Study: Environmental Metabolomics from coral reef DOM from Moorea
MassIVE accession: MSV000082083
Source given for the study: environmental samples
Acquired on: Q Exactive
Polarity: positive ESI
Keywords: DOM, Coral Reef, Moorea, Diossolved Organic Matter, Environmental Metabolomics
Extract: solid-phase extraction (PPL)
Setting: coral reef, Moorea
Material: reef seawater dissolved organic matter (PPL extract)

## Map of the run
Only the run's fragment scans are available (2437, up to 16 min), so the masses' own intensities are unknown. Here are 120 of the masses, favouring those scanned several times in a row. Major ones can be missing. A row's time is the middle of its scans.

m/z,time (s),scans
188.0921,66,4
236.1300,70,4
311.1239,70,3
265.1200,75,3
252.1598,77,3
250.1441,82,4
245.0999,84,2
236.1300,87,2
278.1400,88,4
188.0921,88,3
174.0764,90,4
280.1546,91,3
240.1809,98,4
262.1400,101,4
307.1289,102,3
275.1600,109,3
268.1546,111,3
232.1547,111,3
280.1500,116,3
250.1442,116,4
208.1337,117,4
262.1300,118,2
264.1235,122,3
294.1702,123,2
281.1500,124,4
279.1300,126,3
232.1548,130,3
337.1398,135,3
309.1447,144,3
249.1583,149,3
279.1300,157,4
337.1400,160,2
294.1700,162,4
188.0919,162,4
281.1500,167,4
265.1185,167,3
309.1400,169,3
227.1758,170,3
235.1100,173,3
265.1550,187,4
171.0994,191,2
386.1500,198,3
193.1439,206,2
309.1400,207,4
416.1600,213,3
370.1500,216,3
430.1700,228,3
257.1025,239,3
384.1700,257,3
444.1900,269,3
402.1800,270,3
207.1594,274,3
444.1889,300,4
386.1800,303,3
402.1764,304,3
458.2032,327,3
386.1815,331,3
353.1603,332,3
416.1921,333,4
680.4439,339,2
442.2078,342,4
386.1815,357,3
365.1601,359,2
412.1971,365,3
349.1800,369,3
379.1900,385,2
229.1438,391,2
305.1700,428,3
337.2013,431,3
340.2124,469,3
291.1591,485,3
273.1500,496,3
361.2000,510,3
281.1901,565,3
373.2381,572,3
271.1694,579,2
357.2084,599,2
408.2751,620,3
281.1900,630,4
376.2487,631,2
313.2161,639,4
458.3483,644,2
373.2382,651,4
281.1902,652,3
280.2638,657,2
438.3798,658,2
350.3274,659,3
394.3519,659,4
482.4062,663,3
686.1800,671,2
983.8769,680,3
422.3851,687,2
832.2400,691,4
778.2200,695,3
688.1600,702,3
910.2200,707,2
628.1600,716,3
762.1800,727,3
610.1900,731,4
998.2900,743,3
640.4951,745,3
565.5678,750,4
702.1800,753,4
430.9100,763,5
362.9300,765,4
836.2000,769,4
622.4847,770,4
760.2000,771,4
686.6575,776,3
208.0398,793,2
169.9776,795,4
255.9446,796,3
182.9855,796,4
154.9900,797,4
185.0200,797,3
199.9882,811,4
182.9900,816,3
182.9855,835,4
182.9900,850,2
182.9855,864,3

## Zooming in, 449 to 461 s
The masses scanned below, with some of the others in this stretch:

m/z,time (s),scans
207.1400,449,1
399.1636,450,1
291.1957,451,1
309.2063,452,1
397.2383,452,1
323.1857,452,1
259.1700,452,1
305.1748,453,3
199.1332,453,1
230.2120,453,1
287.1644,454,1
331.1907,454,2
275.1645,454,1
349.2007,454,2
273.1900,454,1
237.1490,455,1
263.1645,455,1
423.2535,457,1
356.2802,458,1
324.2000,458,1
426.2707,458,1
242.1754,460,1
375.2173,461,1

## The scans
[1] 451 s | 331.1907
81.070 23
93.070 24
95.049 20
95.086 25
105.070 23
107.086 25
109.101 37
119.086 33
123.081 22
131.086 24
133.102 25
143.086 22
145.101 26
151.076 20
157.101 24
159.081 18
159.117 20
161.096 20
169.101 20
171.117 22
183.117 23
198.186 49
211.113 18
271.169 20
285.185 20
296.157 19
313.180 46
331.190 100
Ion formula C20H27O4+; adduct and structure open.
Peak assignments: 331.190 precursor | 313.180 C20H25O3+ | 285.185 C19H25O2+ | 271.169 C18H23O2+ | 183.117 C14H15+ | 171.117 C13H15+ | 169.101 C13H13+ | 161.096 C11H13O+ | 159.117 C12H15+ | 159.081 C11H11O+ | 157.101 C12H13+ | 151.076 C9H11O2+ | 143.086 C11H11+ | 133.102 C10H13+ | 131.086 C10H11+ | 123.081 C8H11O+ | 119.086 C9H11+ | 109.101 C8H13+ | 107.086 C8H11+ | 105.070 C8H9+ | 95.086 C7H11+ | 95.049 C6H7O+ | 93.070 C7H9+ | 81.070 C6H9+

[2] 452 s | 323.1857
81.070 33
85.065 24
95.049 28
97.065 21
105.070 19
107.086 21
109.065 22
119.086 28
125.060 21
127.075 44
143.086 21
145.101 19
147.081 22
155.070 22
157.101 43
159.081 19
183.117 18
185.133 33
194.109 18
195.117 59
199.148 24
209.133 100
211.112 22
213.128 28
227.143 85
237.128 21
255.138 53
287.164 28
Likely formula C18H26O5 ([M+H]+, ion C18H27O5+).
Peak assignments: 287.164 C18H23O3+ | 255.138 C17H19O2+ | 237.128 C17H17O+ | 227.143 C16H19O+ | 213.128 C15H17O+ | 211.112 C15H15O+ | 209.133 C16H17+ | 199.148 C15H19+ | 195.117 C15H15+ | 194.109 C15H14+• | 185.133 C14H17+ | 159.081 C11H11O+ | 157.101 C12H13+ | 155.070 C8H11O3+ | 147.081 C10H11O+ | 143.086 C11H11+ | 127.075 C7H11O2+ | 125.060 C7H9O2+ | 119.086 C9H11+ | 109.065 C7H9O+ | 107.086 C8H11+ | 105.070 C8H9+ | 97.065 C6H9O+ | 95.049 C6H7O+ | 85.065 C5H9O+ | 81.070 C6H9+

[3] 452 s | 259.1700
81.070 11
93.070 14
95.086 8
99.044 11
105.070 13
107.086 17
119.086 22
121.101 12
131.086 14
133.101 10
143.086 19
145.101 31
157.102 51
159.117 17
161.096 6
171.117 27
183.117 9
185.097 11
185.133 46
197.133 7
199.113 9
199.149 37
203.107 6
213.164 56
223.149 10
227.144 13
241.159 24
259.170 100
Ion formula C17H23O2+; adduct and structure open.
Peak assignments: 259.170 precursor | 241.159 C17H21O+ | 227.144 C16H19O+ | 223.149 C17H19+ | 213.164 C16H21+ | 203.107 C13H15O2+ | 199.149 C15H19+ | 199.113 C14H15O+ | 197.133 C15H17+ | 185.133 C14H17+ | 185.097 C13H13O+ | 183.117 C14H15+ | 171.117 C13H15+ | 161.096 C11H13O+ | 159.117 C12H15+ | 157.102 C12H13+ | 143.086 C11H11+ | 133.101 C10H13+ | 131.086 C10H11+ | 121.101 C9H13+ | 119.086 C9H11+ | 107.086 C8H11+ | 105.070 C8H9+ | 99.044 C5H7O2+ | 95.086 C7H11+ | 93.070 C7H9+ | 81.070 C6H9+

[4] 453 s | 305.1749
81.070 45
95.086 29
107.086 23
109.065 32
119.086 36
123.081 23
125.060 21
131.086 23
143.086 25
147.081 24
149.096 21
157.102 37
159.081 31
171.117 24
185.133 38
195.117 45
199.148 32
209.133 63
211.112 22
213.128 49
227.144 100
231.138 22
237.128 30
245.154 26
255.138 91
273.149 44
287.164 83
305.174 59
Ion formula C18H25O4+; adduct and structure open.
Peak assignments: 305.174 precursor | 287.164 C18H23O3+ | 273.149 C17H21O3+ | 255.138 C17H19O2+ | 245.154 C16H21O2+ | 237.128 C17H17O+ | 231.138 C15H19O2+ | 227.144 C16H19O+ | 213.128 C15H17O+ | 211.112 C15H15O+ | 209.133 C16H17+ | 199.148 C15H19+ | 195.117 C15H15+ | 185.133 C14H17+ | 171.117 C13H15+ | 159.081 C11H11O+ | 157.102 C12H13+ | 149.096 C10H13O+ | 147.081 C10H11O+ | 143.086 C11H11+ | 131.086 C10H11+ | 125.060 C7H9O2+ | 123.081 C8H11O+ | 119.086 C9H11+ | 109.065 C7H9O+ | 107.086 C8H11+ | 95.086 C7H11+ | 81.070 C6H9+

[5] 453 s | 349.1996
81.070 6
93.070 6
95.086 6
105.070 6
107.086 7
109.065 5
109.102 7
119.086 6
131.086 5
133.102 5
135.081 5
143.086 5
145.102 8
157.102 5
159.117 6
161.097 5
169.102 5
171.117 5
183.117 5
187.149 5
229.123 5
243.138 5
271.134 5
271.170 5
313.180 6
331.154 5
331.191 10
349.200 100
Likely formula C20H28O5 ([M+H]+, ion C20H29O5+).
Peak assignments: 349.200 precursor | 331.191 C20H27O4+ | 313.180 C20H25O3+ | 271.170 C18H23O2+ | 271.134 C17H19O3+ | 243.138 C16H19O2+ | 229.123 C15H17O2+ | 187.149 C14H19+ | 183.117 C14H15+ | 171.117 C13H15+ | 169.102 C13H13+ | 161.097 C11H13O+ | 159.117 C12H15+ | 157.102 C12H13+ | 143.086 C11H11+ | 135.081 C9H11O+ | 133.102 C10H13+ | 131.086 C10H11+ | 119.086 C9H11+ | 109.102 C8H13+ | 109.065 C7H9O+ | 107.086 C8H11+ | 105.070 C8H9+ | 95.086 C7H11+ | 93.070 C7H9+ | 81.070 C6H9+

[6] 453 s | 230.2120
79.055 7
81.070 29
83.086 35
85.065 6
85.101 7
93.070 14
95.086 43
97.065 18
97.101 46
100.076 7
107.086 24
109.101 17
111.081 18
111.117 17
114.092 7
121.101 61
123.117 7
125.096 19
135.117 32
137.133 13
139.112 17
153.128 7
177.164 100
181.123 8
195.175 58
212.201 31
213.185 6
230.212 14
Likely formula C13H27NO2 ([M+H]+, ion C13H28NO2+).
Ranked candidates for C13H27NO2 [M+H]+: NC(=O)CCCCCCCCCCCCO (in silico), p=7% | 13-amino-tridecanoic acid, NCCCCCCCCCCCCC(=O)O, p=5% | 12-aminotridecanoic acid, CC(N)CCCCCCCCCCC(=O)O, p=5% | something else, p=83%
Peak assignments: 230.212 precursor | 213.185 C13H25O2+ | 212.201 C13H26NO+ | 195.175 C13H23O+ | 177.164 C13H21+ | 153.128 C10H17O+ | 137.133 C10H17+ | 135.117 C10H15+ | 125.096 C8H13O+ | 123.117 C9H15+ | 121.101 C9H13+ | 114.092 C6H12NO+ | 111.117 C8H15+ | 111.081 C7H11O+ | 109.101 C8H13+ | 107.086 C8H11+ | 100.076 C5H10NO+ | 97.101 C7H13+ | 97.065 C6H9O+ | 95.086 C7H11+ | 93.070 C7H9+ | 85.101 C6H13+ | 85.065 C5H9O+ | 83.086 C6H11+ | 81.070 C6H9+ | 79.055 C6H7+

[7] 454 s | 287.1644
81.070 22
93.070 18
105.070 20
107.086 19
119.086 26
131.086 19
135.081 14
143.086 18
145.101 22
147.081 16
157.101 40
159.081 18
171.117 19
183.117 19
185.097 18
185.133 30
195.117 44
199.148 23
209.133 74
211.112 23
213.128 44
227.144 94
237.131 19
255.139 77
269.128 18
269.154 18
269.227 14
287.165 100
Ion formula C18H23O3+; adduct and structure open.
Peak assignments: 287.165 precursor | 269.154 C18H21O2+ | 255.139 C17H19O2+ | 227.144 C16H19O+ | 213.128 C15H17O+ | 211.112 C15H15O+ | 209.133 C16H17+ | 199.148 C15H19+ | 195.117 C15H15+ | 185.133 C14H17+ | 185.097 C13H13O+ | 183.117 C14H15+ | 171.117 C13H15+ | 159.081 C11H11O+ | 157.101 C12H13+ | 147.081 C10H11O+ | 143.086 C11H11+ | 135.081 C9H11O+ | 131.086 C10H11+ | 119.086 C9H11+ | 107.086 C8H11+ | 105.070 C8H9+ | 93.070 C7H9+ | 81.070 C6H9+

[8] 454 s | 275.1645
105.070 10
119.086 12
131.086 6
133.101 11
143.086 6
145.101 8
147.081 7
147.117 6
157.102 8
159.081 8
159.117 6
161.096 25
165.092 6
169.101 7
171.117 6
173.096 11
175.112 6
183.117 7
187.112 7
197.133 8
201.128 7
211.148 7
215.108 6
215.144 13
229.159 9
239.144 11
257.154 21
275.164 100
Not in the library, but it fragments like parthenolide (C=C1C(=O)OC2C1CCC(C)=CCCC1(C)OC21) offset by +26.0157 = +C2H2. Likely C17H22O3, observed as [M+H]+. The formula is firmer than the structure.
Peak assignments: 275.164 precursor | 257.154 C17H21O2+ | 239.144 C17H19O+ | 229.159 C16H21O+ | 215.144 C15H19O+ | 215.108 C14H15O2+ | 211.148 C16H19+ | 201.128 C14H17O+ | 197.133 C15H17+ | 187.112 C13H15O+ | 183.117 C14H15+ | 175.112 C12H15O+ | 173.096 C12H13O+ | 171.117 C13H15+ | 169.101 C13H13+ | 161.096 C11H13O+ | 159.117 C12H15+ | 159.081 C11H11O+ | 157.102 C12H13+ | 147.117 C11H15+ | 147.081 C10H11O+ | 143.086 C11H11+ | 133.101 C10H13+ | 131.086 C10H11+ | 119.086 C9H11+ | 105.070 C8H9+

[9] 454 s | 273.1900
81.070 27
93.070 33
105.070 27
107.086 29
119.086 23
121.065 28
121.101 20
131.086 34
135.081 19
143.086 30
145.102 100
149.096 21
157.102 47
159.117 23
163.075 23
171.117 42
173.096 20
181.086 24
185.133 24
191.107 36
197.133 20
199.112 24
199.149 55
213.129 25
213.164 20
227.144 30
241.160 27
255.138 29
By mass alone: 81.070 C6H9+.

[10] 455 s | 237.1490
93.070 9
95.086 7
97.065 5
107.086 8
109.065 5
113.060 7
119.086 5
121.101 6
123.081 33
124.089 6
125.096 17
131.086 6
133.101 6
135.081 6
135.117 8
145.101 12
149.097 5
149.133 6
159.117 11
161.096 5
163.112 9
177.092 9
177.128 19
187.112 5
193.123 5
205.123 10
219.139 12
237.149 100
Likely formula C14H20O3 ([M+H]+, ion C14H21O3+).
Peak assignments: 237.149 precursor | 219.139 C14H19O2+ | 205.123 C13H17O2+ | 193.123 C12H17O2+ | 187.112 C13H15O+ | 177.128 C12H17O+ | 177.092 C11H13O2+ | 163.112 C11H15O+ | 161.096 C11H13O+ | 159.117 C12H15+ | 149.133 C11H17+ | 149.097 C10H13O+ | 135.117 C10H15+ | 135.081 C9H11O+ | 133.101 C10H13+ | 131.086 C10H11+ | 125.096 C8H13O+ | 123.081 C8H11O+ | 121.101 C9H13+ | 119.086 C9H11+ | 113.060 C6H9O2+ | 109.065 C7H9O+ | 107.086 C8H11+ | 97.065 C6H9O+ | 95.086 C7H11+ | 93.070 C7H9+

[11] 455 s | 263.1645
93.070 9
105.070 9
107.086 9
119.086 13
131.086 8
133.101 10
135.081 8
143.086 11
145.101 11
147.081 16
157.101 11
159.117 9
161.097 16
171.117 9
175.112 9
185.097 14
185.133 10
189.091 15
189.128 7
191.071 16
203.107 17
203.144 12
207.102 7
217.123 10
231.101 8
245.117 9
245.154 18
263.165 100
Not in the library, but it fragments like parthenolide (C=C1C(=O)OC2C1CCC(C)=CCCC1(C)OC21) offset by +14.0157 = +CH2. Ion C16H23O3+, neutral C16H22O3. The scaffold is a hypothesis.
Peak assignments: 263.165 precursor | 245.154 C16H21O2+ | 217.123 C14H17O2+ | 203.144 C14H19O+ | 203.107 C13H15O2+ | 189.128 C13H17O+ | 189.091 C12H13O2+ | 185.133 C14H17+ | 185.097 C13H13O+ | 175.112 C12H15O+ | 171.117 C13H15+ | 161.097 C11H13O+ | 159.117 C12H15+ | 157.101 C12H13+ | 147.081 C10H11O+ | 143.086 C11H11+ | 135.081 C9H11O+ | 133.101 C10H13+ | 131.086 C10H11+ | 119.086 C9H11+ | 107.086 C8H11+ | 105.070 C8H9+ | 93.070 C7H9+

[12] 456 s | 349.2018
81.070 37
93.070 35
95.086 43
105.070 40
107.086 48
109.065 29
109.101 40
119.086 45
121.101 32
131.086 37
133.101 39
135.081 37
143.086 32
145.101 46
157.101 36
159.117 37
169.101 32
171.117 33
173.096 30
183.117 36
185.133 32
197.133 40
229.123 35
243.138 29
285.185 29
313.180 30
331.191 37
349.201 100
Likely formula C20H28O5 ([M+H]+, ion C20H29O5+).
Peak assignments: 349.201 precursor | 331.191 C20H27O4+ | 313.180 C20H25O3+ | 285.185 C19H25O2+ | 243.138 C16H19O2+ | 229.123 C15H17O2+ | 197.133 C15H17+ | 185.133 C14H17+ | 183.117 C14H15+ | 173.096 C12H13O+ | 171.117 C13H15+ | 169.101 C13H13+ | 159.117 C12H15+ | 157.101 C12H13+ | 143.086 C11H11+ | 135.081 C9H11O+ | 133.101 C10H13+ | 131.086 C10H11+ | 121.101 C9H13+ | 119.086 C9H11+ | 109.101 C8H13+ | 109.065 C7H9O+ | 107.086 C8H11+ | 105.070 C8H9+ | 95.086 C7H11+ | 93.070 C7H9+ | 81.070 C6H9+

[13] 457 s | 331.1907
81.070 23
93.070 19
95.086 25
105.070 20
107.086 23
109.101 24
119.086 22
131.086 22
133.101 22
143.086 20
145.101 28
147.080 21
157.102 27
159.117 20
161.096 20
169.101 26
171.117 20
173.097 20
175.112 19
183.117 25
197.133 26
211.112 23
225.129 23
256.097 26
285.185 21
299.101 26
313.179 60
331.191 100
Ion formula C20H27O4+; adduct and structure open.
Peak assignments: 331.191 precursor | 313.179 C20H25O3+ | 285.185 C19H25O2+ | 211.112 C15H15O+ | 197.133 C15H17+ | 183.117 C14H15+ | 175.112 C12H15O+ | 173.097 C12H13O+ | 171.117 C13H15+ | 169.101 C13H13+ | 161.096 C11H13O+ | 159.117 C12H15+ | 157.102 C12H13+ | 147.080 C10H11O+ | 143.086 C11H11+ | 133.101 C10H13+ | 131.086 C10H11+ | 119.086 C9H11+ | 109.101 C8H13+ | 107.086 C8H11+ | 105.070 C8H9+ | 95.086 C7H11+ | 93.070 C7H9+ | 81.070 C6H9+

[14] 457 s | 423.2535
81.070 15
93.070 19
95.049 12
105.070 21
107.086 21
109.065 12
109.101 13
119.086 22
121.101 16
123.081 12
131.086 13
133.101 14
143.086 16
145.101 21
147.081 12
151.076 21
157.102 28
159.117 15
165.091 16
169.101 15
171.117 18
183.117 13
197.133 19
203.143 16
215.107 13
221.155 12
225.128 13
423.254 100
Ion formula C27H35O4+; adduct and structure open.
Peak assignments: 423.254 precursor | 225.128 C16H17O+ | 215.107 C14H15O2+ | 203.143 C14H19O+ | 197.133 C15H17+ | 183.117 C14H15+ | 171.117 C13H15+ | 169.101 C13H13+ | 165.091 C10H13O2+ | 159.117 C12H15+ | 157.102 C12H13+ | 151.076 C9H11O2+ | 147.081 C10H11O+ | 143.086 C11H11+ | 133.101 C10H13+ | 131.086 C10H11+ | 123.081 C8H11O+ | 121.101 C9H13+ | 119.086 C9H11+ | 109.101 C8H13+ | 109.065 C7H9O+ | 107.086 C8H11+ | 105.070 C8H9+ | 95.049 C6H7O+ | 93.070 C7H9+ | 81.070 C6H9+

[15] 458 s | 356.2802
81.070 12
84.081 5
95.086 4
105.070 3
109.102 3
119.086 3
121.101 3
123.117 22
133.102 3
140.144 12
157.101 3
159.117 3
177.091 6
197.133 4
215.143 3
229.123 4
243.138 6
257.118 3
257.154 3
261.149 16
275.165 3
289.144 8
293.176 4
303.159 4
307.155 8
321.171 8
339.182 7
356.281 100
Likely formula C20H37NO4 ([M+H]+, ion C20H38NO4+). Likely class: Fatty Acyls. A better scan would help confirm this.
Ranked candidates for C20H37NO4 [M+H]+: COC(=O)CCCCCCCCC(=O)OC1CC(C)(C)NC(C)(C)C1 (in silico), p=18% | something else, p=82%
Peak assignments: 356.281 precursor | 177.091 C11H13O2+ | 159.117 C12H15+ | 157.101 C12H13+ | 140.144 C9H18N+ | 133.102 C10H13+ | 123.117 C9H15+ | 121.101 C9H13+ | 119.086 C9H11+ | 109.102 C8H13+ | 105.070 C8H9+ | 95.086 C7H11+ | 84.081 C5H10N+ | 81.070 C6H9+

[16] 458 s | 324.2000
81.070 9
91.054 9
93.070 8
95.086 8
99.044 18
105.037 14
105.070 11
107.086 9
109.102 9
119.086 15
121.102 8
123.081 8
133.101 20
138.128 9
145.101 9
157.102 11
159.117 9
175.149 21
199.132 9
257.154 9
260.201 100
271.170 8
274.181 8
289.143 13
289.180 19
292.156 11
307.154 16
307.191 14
Ion formula C18H30NO2S+; adduct and structure open.
Peak assignments: 274.181 C17H24NO2+ | 260.201 C17H26NO+ | 175.149 C13H19+ | 159.117 C12H15+ | 157.102 C12H13+ | 138.128 C9H16N+ | 133.101 C10H13+ | 123.081 C8H11O+ | 121.102 C9H13+ | 119.086 C9H11+ | 109.102 C8H13+ | 107.086 C8H11+ | 105.070 C8H9+ | 105.037 C4H9OS+ | 99.044 C5H7O2+ | 95.086 C7H11+ | 93.070 C7H9+ | 91.054 C7H7+ | 81.070 C6H9+

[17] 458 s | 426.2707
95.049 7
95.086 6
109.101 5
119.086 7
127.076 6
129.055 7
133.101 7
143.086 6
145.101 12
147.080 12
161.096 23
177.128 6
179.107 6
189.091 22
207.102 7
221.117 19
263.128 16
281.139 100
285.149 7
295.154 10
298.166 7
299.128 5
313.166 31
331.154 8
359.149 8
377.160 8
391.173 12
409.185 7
By mass alone: 143.086 C11H11+, 133.101 C10H13+, 129.055 C6H9O3+, 127.076 C7H11O2+, 119.086 C9H11+, 109.101 C8H13+, 95.086 C7H11+, 95.049 C6H7O+. Candidate ion formulas, none certain: C19H40NO9+, score 0.12.

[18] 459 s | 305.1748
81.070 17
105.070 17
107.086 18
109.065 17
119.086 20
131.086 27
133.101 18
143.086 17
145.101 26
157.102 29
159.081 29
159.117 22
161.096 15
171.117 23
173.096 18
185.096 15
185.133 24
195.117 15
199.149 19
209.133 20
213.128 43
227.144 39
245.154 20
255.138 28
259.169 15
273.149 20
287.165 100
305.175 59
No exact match. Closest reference: parthenolide, C=C1C(=O)OC2C1CCC(C)=CCCC1(C)OC21 ([M+H]+ 249.1485), shifted by +56.0262 (+C3H4O). Formula C18H24O4, [M+H]+. The scaffold is a hypothesis.
Peak assignments: 305.175 precursor | 287.165 C18H23O3+ | 259.169 C17H23O2+ | 245.154 C16H21O2+ | 227.144 C16H19O+ | 213.128 C15H17O+ | 195.117 C15H15+ | 185.133 C14H17+ | 185.096 C13H13O+ | 173.096 C12H13O+ | 171.117 C13H15+ | 161.096 C11H13O+ | 159.117 C12H15+ | 157.102 C12H13+ | 143.086 C11H11+ | 133.101 C10H13+ | 131.086 C10H11+ | 119.086 C9H11+ | 109.065 C7H9O+ | 107.086 C8H11+ | 105.070 C8H9+ | 81.070 C6H9+

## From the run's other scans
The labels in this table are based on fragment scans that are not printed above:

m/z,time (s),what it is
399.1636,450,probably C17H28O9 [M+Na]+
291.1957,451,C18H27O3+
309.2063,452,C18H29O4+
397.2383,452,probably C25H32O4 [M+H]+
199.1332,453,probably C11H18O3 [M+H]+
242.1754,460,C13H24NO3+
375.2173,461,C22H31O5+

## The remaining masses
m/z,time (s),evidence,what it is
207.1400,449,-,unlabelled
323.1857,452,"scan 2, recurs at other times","probably C18H26O5 [M+H]+ (perhaps background, or a peak's tail)"
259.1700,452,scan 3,C17H23O2+
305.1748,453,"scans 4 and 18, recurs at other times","probably C18H24O4 [M+H]+ (perhaps background, or a peak's tail)"
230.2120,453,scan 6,probably C13H27NO2 [M+H]+
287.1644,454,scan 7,C18H23O3+
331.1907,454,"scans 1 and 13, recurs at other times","C20H27O4+ (perhaps background, or a peak's tail)"
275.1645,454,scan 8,probably C17H22O3 [M+H]+
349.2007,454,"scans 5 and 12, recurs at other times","probably C20H28O5 [M+H]+ (perhaps background, or a peak's tail)"
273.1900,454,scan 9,unlabelled
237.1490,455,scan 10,probably C14H20O3 [M+H]+
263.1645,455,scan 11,C16H23O3+
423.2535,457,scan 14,C27H35O4+
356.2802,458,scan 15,probably C20H37NO4 [M+H]+
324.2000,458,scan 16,C18H30NO2S+
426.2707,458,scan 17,unlabelled